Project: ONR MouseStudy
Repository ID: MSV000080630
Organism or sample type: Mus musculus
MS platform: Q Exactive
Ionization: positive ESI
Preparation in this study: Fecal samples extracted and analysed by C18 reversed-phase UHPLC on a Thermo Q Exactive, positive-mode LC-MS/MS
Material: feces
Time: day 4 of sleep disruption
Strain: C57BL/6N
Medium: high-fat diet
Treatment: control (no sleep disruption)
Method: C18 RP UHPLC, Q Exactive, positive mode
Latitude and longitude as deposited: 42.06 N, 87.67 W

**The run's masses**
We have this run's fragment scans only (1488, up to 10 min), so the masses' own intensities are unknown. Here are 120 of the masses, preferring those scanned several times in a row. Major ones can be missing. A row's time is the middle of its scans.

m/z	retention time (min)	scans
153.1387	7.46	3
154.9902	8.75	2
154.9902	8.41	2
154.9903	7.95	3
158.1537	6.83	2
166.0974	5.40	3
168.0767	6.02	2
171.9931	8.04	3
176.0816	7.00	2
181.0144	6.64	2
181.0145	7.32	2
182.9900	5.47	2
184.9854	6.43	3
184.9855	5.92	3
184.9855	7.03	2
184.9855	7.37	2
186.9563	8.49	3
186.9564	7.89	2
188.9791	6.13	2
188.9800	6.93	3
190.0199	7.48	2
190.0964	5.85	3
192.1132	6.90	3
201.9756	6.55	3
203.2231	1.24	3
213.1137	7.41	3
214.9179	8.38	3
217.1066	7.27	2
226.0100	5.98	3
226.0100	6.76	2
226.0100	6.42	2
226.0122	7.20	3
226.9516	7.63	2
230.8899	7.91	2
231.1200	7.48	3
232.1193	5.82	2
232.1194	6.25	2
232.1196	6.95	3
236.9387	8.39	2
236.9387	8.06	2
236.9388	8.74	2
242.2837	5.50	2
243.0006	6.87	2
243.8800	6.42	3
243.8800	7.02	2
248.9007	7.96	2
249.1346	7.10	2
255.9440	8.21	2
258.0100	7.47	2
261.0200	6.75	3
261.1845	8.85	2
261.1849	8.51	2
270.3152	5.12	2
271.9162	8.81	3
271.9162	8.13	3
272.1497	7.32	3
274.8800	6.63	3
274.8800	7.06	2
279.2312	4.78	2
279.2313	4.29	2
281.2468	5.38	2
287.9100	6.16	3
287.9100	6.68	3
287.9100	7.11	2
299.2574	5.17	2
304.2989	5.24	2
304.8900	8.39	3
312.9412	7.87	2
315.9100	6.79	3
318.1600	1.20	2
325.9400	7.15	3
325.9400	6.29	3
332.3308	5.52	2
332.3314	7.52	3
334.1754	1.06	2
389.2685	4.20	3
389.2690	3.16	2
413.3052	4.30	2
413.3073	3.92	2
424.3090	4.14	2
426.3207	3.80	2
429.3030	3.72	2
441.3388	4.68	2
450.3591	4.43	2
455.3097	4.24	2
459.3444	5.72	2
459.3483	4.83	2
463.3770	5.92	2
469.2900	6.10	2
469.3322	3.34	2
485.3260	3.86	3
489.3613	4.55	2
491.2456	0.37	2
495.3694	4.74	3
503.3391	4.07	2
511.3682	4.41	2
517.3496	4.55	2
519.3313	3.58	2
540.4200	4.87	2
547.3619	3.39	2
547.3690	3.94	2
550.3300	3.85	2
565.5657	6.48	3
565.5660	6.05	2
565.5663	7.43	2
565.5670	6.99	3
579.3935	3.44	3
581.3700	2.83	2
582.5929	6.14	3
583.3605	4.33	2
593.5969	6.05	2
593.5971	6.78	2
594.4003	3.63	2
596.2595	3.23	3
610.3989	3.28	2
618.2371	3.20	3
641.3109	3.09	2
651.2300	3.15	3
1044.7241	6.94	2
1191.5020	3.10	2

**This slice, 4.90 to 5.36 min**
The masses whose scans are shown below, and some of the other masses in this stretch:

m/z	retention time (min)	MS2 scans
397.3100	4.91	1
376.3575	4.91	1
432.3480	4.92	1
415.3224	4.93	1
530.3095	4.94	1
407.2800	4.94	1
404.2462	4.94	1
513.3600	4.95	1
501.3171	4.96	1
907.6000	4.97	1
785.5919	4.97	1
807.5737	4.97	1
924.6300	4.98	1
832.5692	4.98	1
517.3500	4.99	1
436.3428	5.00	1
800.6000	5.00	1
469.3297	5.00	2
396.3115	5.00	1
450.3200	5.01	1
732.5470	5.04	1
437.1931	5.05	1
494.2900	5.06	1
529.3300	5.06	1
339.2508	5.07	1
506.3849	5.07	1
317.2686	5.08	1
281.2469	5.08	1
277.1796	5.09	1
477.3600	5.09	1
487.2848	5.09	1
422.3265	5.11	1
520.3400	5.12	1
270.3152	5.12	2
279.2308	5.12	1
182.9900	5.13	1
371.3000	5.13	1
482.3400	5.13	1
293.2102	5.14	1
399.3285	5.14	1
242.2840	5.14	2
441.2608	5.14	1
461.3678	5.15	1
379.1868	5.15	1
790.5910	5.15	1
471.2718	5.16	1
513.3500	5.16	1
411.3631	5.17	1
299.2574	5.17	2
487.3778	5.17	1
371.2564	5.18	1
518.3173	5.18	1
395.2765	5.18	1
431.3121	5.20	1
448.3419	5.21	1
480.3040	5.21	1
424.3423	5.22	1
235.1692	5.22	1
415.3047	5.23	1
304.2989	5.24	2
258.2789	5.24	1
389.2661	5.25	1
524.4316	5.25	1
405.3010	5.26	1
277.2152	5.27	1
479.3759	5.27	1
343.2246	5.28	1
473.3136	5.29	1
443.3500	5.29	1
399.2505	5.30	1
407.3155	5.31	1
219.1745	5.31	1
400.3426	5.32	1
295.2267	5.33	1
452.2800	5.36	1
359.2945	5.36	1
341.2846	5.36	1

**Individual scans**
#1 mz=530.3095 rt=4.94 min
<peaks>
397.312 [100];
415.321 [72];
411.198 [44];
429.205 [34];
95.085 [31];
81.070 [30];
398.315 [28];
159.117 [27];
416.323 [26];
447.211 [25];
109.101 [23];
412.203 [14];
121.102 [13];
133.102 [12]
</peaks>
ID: Small ions: 159.117 C12H15+, 133.102 C10H13+, 109.101 C8H13+, 95.085 C7H11+, 81.070 C6H9+. No formula scored well. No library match.

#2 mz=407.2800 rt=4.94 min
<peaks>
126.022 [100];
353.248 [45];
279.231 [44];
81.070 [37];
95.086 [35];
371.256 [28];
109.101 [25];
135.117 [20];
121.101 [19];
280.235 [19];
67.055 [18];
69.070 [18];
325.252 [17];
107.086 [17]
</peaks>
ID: Likely formula C24H38O5 ([M+H]+, ion C24H39O5+).
Assigned peaks: 67.055 = C5H7+ | 69.070 = C5H9+ | 81.070 = C6H9+ | 95.086 = C7H11+ | 107.086 = C8H11+ | 109.101 = C8H13+ | 135.117 = C10H15+ | 279.231 = C18H31O2+ | 325.252 = C23H33O+ | 353.248 = C24H33O2+ loss of 3 H2O | 371.256 = C24H35O3+ loss of 2 H2O

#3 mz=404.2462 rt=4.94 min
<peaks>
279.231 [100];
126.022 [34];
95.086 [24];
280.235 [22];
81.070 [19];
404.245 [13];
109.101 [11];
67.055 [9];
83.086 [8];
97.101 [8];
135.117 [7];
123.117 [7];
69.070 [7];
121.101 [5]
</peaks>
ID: Tentative composition C20H38NO5S+.
Assigned peaks: 67.055 = C5H7+ | 69.070 = C5H9+ | 81.070 = C6H9+ | 83.086 = C6H11+ | 95.086 = C7H11+ | 97.101 = C7H13+ | 109.101 = C8H13+ | 123.117 = C9H15+ | 126.022 = C2H8NO3S+ | 135.117 = C10H15+ | 279.231 = C18H31O2+ | 404.245 = C20H38NO5S+ (precursor)

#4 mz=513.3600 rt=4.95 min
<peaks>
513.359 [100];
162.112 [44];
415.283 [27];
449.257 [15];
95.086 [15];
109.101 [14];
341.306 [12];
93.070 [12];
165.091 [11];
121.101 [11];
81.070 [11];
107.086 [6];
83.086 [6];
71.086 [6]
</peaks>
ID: Small ions: 109.101 C8H13+, 107.086 C8H11+, 95.086 C7H11+, 93.070 C7H9+, 83.086 C6H11+, 81.070 C6H9+, 71.086 C5H11+. No formula scored well. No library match.

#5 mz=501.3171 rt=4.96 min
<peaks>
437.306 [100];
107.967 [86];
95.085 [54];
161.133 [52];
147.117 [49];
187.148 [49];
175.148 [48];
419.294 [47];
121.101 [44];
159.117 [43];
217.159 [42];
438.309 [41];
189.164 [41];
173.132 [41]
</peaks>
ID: Likely formula C30H44O6 ([M+H]+, ion C30H45O6+).
Assigned peaks: 95.085 = C7H11+ | 147.117 = C11H15+ | 159.117 = C12H15+ | 161.133 = C12H17+ | 173.132 = C13H17+ | 175.148 = C13H19+ | 187.148 = C14H19+ | 189.164 = C14H21+ | 217.159 = C15H21O+ | 419.294 = C29H39O2+ | 437.306 = C29H41O3+ loss of CH2O2 + H2O

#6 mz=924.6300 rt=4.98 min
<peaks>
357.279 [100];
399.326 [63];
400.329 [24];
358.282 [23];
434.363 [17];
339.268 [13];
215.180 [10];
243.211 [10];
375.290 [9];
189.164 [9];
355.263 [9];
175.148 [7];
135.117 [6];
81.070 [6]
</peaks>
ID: Small ions: 135.117 C10H15+, 81.070 C6H9+. No formula scored well. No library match.

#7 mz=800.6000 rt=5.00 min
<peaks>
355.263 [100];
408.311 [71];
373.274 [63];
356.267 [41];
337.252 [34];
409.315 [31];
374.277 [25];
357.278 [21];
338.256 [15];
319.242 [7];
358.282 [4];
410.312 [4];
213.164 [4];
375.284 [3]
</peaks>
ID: Tentative composition C48H82NO8+. This ion alone may not settle the call.
Assigned peaks: 319.242 = C24H31+ | 337.252 = C24H33O+ | 355.263 = C24H35O2+ | 357.278 = C24H37O2+ | 373.274 = C24H37O3+ | 408.311 = C24H42NO4+

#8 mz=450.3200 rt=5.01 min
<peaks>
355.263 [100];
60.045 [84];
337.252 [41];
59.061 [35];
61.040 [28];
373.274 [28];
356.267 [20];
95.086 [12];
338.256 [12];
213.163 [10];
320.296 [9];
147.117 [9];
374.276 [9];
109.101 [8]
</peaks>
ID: Tentative composition C26H44NO5+. Likely class: Steroids and steroid derivatives.
Assigned peaks: 95.086 = C7H11+ | 109.101 = C8H13+ | 147.117 = C11H15+ | 213.163 = C16H21+ | 320.296 = C21H38NO+ | 337.252 = C24H33O+ | 355.263 = C24H35O2+ | 373.274 = C24H37O3+ loss of C2H7NO2

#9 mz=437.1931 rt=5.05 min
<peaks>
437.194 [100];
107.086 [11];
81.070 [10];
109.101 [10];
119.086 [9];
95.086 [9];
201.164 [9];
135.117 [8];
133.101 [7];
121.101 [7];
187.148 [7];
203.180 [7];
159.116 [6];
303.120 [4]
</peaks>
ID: Tentative composition C24H30NaO6+.
Assigned peaks: 81.070 = C6H9+ | 95.086 = C7H11+ | 107.086 = C8H11+ | 109.101 = C8H13+ | 119.086 = C9H11+ | 133.101 = C10H13+ | 135.117 = C10H15+ | 159.116 = C12H15+ | 187.148 = C14H19+ | 201.164 = C15H21+ | 203.180 = C15H23+ | 303.120 = C15H20NaO5+ | 437.194 = C24H30NaO6+ (precursor)

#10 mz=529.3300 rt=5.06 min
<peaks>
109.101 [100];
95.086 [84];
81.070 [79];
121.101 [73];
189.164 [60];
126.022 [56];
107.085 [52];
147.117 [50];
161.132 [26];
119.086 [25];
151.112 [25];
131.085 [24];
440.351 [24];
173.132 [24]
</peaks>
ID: Small ions: 173.132 C13H17+, 161.132 C12H17+, 147.117 C11H15+, 131.085 C10H11+, 119.086 C9H11+, 109.101 C8H13+, 107.085 C8H11+, 95.086 C7H11+, 81.070 C6H9+. Ranked ion formulas (unconfirmed): C27H49N2O6S+, score 0.38. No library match.

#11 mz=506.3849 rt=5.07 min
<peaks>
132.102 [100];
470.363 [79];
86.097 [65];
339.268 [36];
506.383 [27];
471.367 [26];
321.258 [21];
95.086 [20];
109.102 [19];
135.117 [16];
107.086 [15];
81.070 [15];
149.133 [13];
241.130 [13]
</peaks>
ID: Likely leucinodeoxycholic acid, CC(C)CC(NC(=O)CCC(C)C1CCC2C3CCC4CC(O)CCC4(C)C3CC(O)C12C)C(=O)O or a close isomer (C30H51NO5, [M+H]+). Likely class: Steroids and steroid derivatives.
Assigned peaks: 81.070 = C6H9+ | 86.097 = C5H12N+ | 95.086 = C7H11+ | 107.086 = C8H11+ | 109.102 = C8H13+ | 132.102 = C6H14NO2+ | 135.117 = C10H15+ | 149.133 = C11H17+ | 241.130 = C12H19NO4+• | 470.363 = C30H48NO3+ loss of 2 H2O | 506.383 = C30H52NO5+ (precursor)

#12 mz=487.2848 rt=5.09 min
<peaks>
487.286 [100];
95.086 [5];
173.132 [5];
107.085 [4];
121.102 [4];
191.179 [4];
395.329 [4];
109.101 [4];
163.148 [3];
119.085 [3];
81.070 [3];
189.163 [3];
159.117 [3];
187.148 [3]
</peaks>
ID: Ranked ion formulas (unconfirmed): C32H39O4+, score 0.55. If C32H39O4+: assigned ions: 191.179 C14H23+, 189.163 C14H21+, 187.148 C14H19+, 173.132 C13H17+, 163.148 C12H19+, 159.117 C12H15+, 119.085 C9H11+, 109.101 C8H13+, 107.085 C8H11+, 95.086 C7H11+, 81.070 C6H9+. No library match.

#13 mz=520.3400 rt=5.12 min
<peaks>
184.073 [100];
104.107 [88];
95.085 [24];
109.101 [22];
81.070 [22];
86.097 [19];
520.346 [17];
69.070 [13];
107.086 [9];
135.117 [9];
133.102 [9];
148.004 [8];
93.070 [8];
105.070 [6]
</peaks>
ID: Likely formula C26H50NO7P ([M+H]+, ion C26H51NO7P+).
Assigned peaks: 69.070 = C5H9+ | 81.070 = C6H9+ | 86.097 = C5H12N+ | 93.070 = C7H9+ | 95.085 = C7H11+ | 104.107 = C5H14NO+ | 105.070 = C8H9+ | 107.086 = C8H11+ | 109.101 = C8H13+ | 133.102 = C10H13+ | 135.117 = C10H15+ | 184.073 = C5H15NO4P+ | 520.346 = C26H51NO7P+ (precursor)

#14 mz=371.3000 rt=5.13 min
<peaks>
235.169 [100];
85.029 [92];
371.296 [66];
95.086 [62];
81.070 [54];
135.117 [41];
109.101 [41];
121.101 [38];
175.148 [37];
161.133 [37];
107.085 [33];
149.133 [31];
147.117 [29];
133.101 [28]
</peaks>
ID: Small ions: 161.133 C12H17+, 149.133 C11H17+, 147.117 C11H15+, 135.117 C10H15+, 133.101 C10H13+, 109.101 C8H13+, 107.085 C8H11+, 95.086 C7H11+, 85.029 C4H5O2+, 81.070 C6H9+. No formula scored well. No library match.

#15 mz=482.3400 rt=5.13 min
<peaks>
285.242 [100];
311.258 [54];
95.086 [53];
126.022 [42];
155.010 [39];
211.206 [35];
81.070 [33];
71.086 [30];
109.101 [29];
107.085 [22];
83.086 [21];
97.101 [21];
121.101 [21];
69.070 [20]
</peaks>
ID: Small ions: 109.101 C8H13+, 107.085 C8H11+, 97.101 C7H13+, 95.086 C7H11+, 83.086 C6H11+, 81.070 C6H9+, 71.086 C5H11+, 69.070 C5H9+. Ranked ion formulas (unconfirmed): C27H49NO4P+, score 0.14. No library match.

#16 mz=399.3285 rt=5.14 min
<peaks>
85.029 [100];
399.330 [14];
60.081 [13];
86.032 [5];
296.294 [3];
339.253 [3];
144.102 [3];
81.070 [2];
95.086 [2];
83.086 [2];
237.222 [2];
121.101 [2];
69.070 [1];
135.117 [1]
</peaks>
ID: Tentative composition C27H43O2+. This scan alone may not settle the call.
Assigned peaks: 85.029 = C4H5O2+ | 399.330 = C27H43O2+ (precursor)

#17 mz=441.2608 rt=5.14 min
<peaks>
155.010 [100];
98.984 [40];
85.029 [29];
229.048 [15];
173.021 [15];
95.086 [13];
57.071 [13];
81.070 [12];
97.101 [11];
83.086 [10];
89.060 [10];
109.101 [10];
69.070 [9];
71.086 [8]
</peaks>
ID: A weak lead: LPG O-14:1, C20H41O8P, [M+H]+.
Assigned peaks: 57.071 = C4H9+ | 69.070 = C5H9+ | 71.086 = C5H11+ | 81.070 = C6H9+ | 83.086 = C6H11+ | 85.029 = C4H5O2+ | 89.060 = C4H9O2+ | 95.086 = C7H11+ | 97.101 = C7H13+ | 98.984 = H4O4P+ | 109.101 = C8H13+ | 155.010 = C3H8O5P+ | 173.021 = C3H10O6P+ | 229.048 = C6H14O7P+

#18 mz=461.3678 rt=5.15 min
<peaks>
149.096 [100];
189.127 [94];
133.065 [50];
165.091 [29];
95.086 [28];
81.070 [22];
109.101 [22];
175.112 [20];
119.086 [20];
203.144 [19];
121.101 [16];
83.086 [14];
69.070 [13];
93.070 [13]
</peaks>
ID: Small ions: 119.086 C9H11+, 109.101 C8H13+, 95.086 C7H11+, 93.070 C7H9+, 83.086 C6H11+, 81.070 C6H9+, 69.070 C5H9+. No formula scored well. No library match.

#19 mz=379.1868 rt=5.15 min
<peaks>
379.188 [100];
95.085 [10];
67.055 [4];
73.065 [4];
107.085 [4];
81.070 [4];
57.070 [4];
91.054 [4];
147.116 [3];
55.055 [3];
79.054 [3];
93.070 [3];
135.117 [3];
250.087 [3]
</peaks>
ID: Small ions: 147.116 C11H15+, 135.117 C10H15+, 107.085 C8H11+, 95.085 C7H11+, 93.070 C7H9+, 91.054 C7H7+, 81.070 C6H9+, 79.054 C6H7+, 67.055 C5H7+, 57.070 C4H9+, 55.055 C4H7+. Ranked ion formulas (unconfirmed): C19H27N2O6+, score 0.22. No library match.

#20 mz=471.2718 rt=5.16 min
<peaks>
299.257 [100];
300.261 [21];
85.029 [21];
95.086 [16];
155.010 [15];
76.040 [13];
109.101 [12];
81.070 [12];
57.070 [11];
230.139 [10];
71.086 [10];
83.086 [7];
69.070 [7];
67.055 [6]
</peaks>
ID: Probably LPG 15:0, C21H43O9P, as [M+H]+.
Assigned peaks: 57.070 = C4H9+ | 67.055 = C5H7+ | 69.070 = C5H9+ | 71.086 = C5H11+ | 81.070 = C6H9+ | 83.086 = C6H11+ | 85.029 = C4H5O2+ | 95.086 = C7H11+ | 109.101 = C8H13+ | 155.010 = C3H8O5P+ | 299.257 = C18H35O3+

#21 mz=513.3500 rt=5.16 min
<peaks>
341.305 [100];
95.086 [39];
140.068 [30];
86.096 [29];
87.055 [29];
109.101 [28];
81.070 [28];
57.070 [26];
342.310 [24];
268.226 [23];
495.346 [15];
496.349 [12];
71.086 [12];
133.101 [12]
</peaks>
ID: Small ions: 133.101 C10H13+, 109.101 C8H13+, 95.086 C7H11+, 87.055 C3H7N2O+, 86.096 C5H12N+, 81.070 C6H9+, 71.086 C5H11+, 57.070 C4H9+. No formula scored well. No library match.

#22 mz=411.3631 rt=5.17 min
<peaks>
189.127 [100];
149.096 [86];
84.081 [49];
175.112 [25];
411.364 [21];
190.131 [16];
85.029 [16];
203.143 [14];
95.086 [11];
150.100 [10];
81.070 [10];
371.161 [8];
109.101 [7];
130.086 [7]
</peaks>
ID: Small ions: 109.101 C8H13+, 95.086 C7H11+, 85.029 C4H5O2+, 84.081 C5H10N+, 81.070 C6H9+. No formula scored well. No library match.

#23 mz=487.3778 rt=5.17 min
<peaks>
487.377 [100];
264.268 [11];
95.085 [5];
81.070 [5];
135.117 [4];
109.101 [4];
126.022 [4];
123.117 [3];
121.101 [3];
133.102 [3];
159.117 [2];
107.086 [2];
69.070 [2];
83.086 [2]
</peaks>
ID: Small ions: 159.117 C12H15+, 135.117 C10H15+, 133.102 C10H13+, 123.117 C9H15+, 109.101 C8H13+, 107.086 C8H11+, 95.085 C7H11+, 83.086 C6H11+, 81.070 C6H9+, 69.070 C5H9+. No formula scored well. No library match.

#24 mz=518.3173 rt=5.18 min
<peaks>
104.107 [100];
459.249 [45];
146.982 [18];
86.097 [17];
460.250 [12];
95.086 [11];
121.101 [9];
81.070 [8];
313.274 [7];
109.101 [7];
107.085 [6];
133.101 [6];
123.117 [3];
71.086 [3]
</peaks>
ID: A weak lead: LPC 16:0, C24H50NO7P, [M+Na]+.
Assigned peaks: 81.070 = C6H9+ | 86.097 = C5H12N+ | 95.086 = C7H11+ | 104.107 = C5H14NO+ | 107.085 = C8H11+ | 109.101 = C8H13+ | 133.101 = C10H13+ | 146.982 = C2H5NaO4P+ | 313.274 = C19H37O3+ | 459.249 = C21H41NaO7P+ loss of C3H9N

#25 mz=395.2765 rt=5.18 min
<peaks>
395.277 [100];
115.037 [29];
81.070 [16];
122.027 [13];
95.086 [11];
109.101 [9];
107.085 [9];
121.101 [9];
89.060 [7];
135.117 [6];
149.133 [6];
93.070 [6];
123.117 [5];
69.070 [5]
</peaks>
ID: Likely formula C21H40O5 ([M+Na]+, ion C21H40NaO5+). This scan alone may not settle the call.
Assigned peaks: 69.070 = C5H9+ | 81.070 = C6H9+ | 93.070 = C7H9+ | 95.086 = C7H11+ | 107.085 = C8H11+ | 109.101 = C8H13+ | 115.037 = C3H8NaO3+ | 123.117 = C9H15+ | 135.117 = C10H15+ | 149.133 = C11H17+ | 395.277 = C21H40NaO5+ (precursor)

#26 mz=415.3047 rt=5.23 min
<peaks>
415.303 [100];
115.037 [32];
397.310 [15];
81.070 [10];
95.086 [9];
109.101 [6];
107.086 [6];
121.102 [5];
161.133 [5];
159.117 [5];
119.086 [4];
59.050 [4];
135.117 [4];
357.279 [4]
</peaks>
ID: Small ions: 161.133 C12H17+, 159.117 C12H15+, 135.117 C10H15+, 119.086 C9H11+, 109.101 C8H13+, 107.086 C8H11+, 95.086 C7H11+, 81.070 C6H9+, 59.050 C3H7O+. No formula scored well. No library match.

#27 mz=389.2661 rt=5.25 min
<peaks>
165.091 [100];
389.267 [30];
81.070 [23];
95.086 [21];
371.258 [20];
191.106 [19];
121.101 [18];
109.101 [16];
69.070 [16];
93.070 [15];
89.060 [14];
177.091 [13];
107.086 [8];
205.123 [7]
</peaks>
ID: Likely formula C24H36O4 ([M+H]+, ion C24H37O4+).
Possible structures for C24H36O4 [M+H]+ (probability): CC(=CCCC(C)CCCC1(C)CCc2c(C)c(O)c(C)c(C)c2O1)C(=O)O (in silico), p=0.15 | not listed, p=0.85
Assigned peaks: 69.070 = C5H9+ | 81.070 = C6H9+ | 93.070 = C7H9+ | 95.086 = C7H11+ | 107.086 = C8H11+ | 109.101 = C8H13+ | 165.091 = C10H13O2+ | 177.091 = C11H13O2+ | 191.106 = C12H15O2+ | 205.123 = C13H17O2+ | 371.258 = C24H35O3+ loss of H2O | 389.267 = C24H37O4+ (precursor)

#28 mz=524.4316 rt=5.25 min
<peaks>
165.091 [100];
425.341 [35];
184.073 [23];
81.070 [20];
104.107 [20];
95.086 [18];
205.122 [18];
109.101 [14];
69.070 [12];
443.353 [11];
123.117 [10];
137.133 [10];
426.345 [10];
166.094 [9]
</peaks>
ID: Likely formula C31H54O5 ([M+NH4]+, ion C31H58NO5+).
Assigned peaks: 69.070 = C5H9+ | 81.070 = C6H9+ | 95.086 = C7H11+ | 109.101 = C8H13+ | 123.117 = C9H15+ | 137.133 = C10H17+ | 165.091 = C10H13O2+ | 205.122 = C13H17O2+ | 425.341 = C29H45O2+ | 443.353 = C29H47O3+

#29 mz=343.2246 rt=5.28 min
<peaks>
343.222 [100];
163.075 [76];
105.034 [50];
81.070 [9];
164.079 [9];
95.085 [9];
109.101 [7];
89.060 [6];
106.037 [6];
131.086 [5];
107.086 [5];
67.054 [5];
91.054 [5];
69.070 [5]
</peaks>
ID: Small ions: 131.086 C10H11+, 109.101 C8H13+, 107.086 C8H11+, 95.085 C7H11+, 91.054 C7H7+, 89.060 C4H9O2+, 81.070 C6H9+, 69.070 C5H9+, 67.054 C5H7+. Ranked ion formulas (unconfirmed): C22H31O3+, score 0.25; C20H32NaO3+, score 0.11. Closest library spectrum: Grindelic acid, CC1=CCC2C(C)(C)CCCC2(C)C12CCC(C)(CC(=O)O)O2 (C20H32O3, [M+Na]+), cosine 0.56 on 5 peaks; too weak to name it.

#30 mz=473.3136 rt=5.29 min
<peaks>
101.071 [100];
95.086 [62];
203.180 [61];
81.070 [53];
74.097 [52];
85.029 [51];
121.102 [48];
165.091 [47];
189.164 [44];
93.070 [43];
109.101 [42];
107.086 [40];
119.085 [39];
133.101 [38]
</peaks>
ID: Small ions: 133.101 C10H13+, 119.085 C9H11+, 109.101 C8H13+, 107.086 C8H11+, 101.071 C4H9N2O+, 95.086 C7H11+, 93.070 C7H9+, 85.029 C4H5O2+, 81.070 C6H9+, 74.097 C4H12N+. No formula scored well. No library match.

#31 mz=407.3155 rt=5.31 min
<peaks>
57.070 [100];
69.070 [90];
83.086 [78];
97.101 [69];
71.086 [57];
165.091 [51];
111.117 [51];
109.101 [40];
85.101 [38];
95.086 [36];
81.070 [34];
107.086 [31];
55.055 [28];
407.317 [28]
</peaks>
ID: Tentative composition C25H43O4+.
Assigned peaks: 55.055 = C4H7+ | 57.070 = C4H9+ | 69.070 = C5H9+ | 71.086 = C5H11+ | 81.070 = C6H9+ | 83.086 = C6H11+ | 85.101 = C6H13+ | 95.086 = C7H11+ | 97.101 = C7H13+ | 107.086 = C8H11+ | 109.101 = C8H13+ | 111.117 = C8H15+ | 165.091 = C10H13O2+ | 407.317 = C25H43O4+ (precursor)

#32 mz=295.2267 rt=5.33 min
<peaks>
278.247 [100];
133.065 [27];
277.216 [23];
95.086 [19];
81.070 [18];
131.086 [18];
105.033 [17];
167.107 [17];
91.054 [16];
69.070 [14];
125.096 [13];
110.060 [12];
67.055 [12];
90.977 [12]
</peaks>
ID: Likely formula C18H30O3 ([M+H]+, ion C18H31O3+).
Assigned peaks: 67.055 = C5H7+ | 69.070 = C5H9+ | 81.070 = C6H9+ | 91.054 = C7H7+ | 95.086 = C7H11+ | 105.033 = C7H5O+ | 125.096 = C8H13O+ | 131.086 = C10H11+ | 133.065 = C9H9O+ | 167.107 = C10H15O2+ | 277.216 = C18H29O2+ loss of H2O

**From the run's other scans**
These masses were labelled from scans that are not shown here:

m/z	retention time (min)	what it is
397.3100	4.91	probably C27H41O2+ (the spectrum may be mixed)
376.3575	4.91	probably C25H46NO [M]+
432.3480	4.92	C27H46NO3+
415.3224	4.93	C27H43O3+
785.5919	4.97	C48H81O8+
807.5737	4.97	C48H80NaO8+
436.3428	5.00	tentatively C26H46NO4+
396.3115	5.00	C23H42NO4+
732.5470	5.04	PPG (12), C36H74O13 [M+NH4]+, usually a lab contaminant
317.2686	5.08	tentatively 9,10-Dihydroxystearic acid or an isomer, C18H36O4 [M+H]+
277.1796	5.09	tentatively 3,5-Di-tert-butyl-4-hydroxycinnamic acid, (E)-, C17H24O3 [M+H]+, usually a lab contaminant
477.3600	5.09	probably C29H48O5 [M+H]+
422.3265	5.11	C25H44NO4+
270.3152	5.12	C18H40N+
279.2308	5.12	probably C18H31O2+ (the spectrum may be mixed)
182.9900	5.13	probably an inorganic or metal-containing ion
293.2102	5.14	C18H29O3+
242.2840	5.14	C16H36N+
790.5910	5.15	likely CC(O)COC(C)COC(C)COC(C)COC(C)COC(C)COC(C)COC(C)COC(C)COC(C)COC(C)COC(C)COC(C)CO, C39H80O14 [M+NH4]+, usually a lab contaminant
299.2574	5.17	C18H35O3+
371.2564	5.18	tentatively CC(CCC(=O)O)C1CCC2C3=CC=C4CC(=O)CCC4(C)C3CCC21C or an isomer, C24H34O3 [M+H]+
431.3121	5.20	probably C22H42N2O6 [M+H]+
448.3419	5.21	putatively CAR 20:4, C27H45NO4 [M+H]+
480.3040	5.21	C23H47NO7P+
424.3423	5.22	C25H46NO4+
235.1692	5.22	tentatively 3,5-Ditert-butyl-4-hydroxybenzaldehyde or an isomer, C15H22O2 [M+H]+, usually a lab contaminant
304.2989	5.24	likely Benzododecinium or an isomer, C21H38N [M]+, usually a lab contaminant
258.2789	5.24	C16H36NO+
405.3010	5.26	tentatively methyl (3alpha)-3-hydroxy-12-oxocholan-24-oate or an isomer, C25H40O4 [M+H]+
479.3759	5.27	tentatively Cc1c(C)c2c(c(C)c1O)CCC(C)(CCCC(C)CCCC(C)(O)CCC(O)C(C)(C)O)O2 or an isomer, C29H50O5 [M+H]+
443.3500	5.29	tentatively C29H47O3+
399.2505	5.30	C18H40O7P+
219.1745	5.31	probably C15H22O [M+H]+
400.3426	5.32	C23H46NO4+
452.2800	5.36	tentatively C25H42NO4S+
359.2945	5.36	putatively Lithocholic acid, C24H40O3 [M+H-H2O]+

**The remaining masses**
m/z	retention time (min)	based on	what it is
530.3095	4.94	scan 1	not assigned
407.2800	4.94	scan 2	probably C24H38O5 [M+H]+
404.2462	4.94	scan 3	tentatively C20H38NO5S+
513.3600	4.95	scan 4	not assigned
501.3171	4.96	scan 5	probably C30H44O6 [M+H]+
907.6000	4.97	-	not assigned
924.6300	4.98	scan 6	not assigned
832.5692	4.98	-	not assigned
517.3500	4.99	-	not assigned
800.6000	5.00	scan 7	tentatively C48H82NO8+
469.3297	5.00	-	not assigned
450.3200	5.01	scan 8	tentatively C26H44NO5+
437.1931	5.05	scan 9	tentatively C24H30NaO6+
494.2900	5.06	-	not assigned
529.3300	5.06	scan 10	not assigned
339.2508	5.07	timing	probably [M+Na]+ of the molecule that gives 317.2686 (tentatively 9,10-Dihydroxystearic acid or an isomer)
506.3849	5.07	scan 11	likely leucinodeoxycholic acid or an isomer, C30H51NO5 [M+H]+
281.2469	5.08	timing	probably [M+H-2H2O]+ of the molecule that gives 317.2686 (tentatively 9,10-Dihydroxystearic acid or an isomer)
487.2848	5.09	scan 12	not assigned
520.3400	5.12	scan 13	probably C26H50NO7P [M+H]+
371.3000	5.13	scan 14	not assigned
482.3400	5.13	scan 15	not assigned
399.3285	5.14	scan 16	tentatively C27H43O2+
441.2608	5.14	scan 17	tentatively LPG O-14:1, C20H41O8P [M+H]+
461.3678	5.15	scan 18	not assigned
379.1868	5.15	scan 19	not assigned
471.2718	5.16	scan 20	likely LPG 15:0, C21H43O9P [M+H]+
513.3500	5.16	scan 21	not assigned
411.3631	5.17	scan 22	not assigned
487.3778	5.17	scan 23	not assigned
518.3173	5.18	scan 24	tentatively LPC 16:0, C24H50NO7P [M+Na]+
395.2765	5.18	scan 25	probably C21H40O5 [M+Na]+
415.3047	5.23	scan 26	not assigned
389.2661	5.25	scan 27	probably C24H36O4 [M+H]+
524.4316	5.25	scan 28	probably C31H54O5 [M+NH4]+
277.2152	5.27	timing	probably [M+H-H2O]+ of the molecule that gives 295.2267 (C18H30O3)
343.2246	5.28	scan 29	not assigned
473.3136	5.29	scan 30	not assigned
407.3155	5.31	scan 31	tentatively C25H43O4+
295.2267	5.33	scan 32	probably C18H30O3 [M+H]+
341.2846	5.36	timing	probably [M+H-2H2O]+ of the molecule that gives 359.2945 (putatively Lithocholic acid)

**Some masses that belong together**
- At 5.08 min, 3 masses probably come from one molecule, tentatively 9,10-Dihydroxystearic acid or an isomer (C18H36O4): 317.2686 [M+H]+, 339.2508 [M+Na]+ and 281.2469 [M+H-2H2O]+.
- At 5.33 min, 2 masses probably come from one molecule, C18H30O3: 295.2267 [M+H]+ and 277.2152 [M+H-H2O]+.
- At 5.36 min, 2 masses probably come from one molecule, putatively Lithocholic acid (C24H40O3): 359.2945 [M+H-H2O]+ and 341.2846 [M+H-2H2O]+.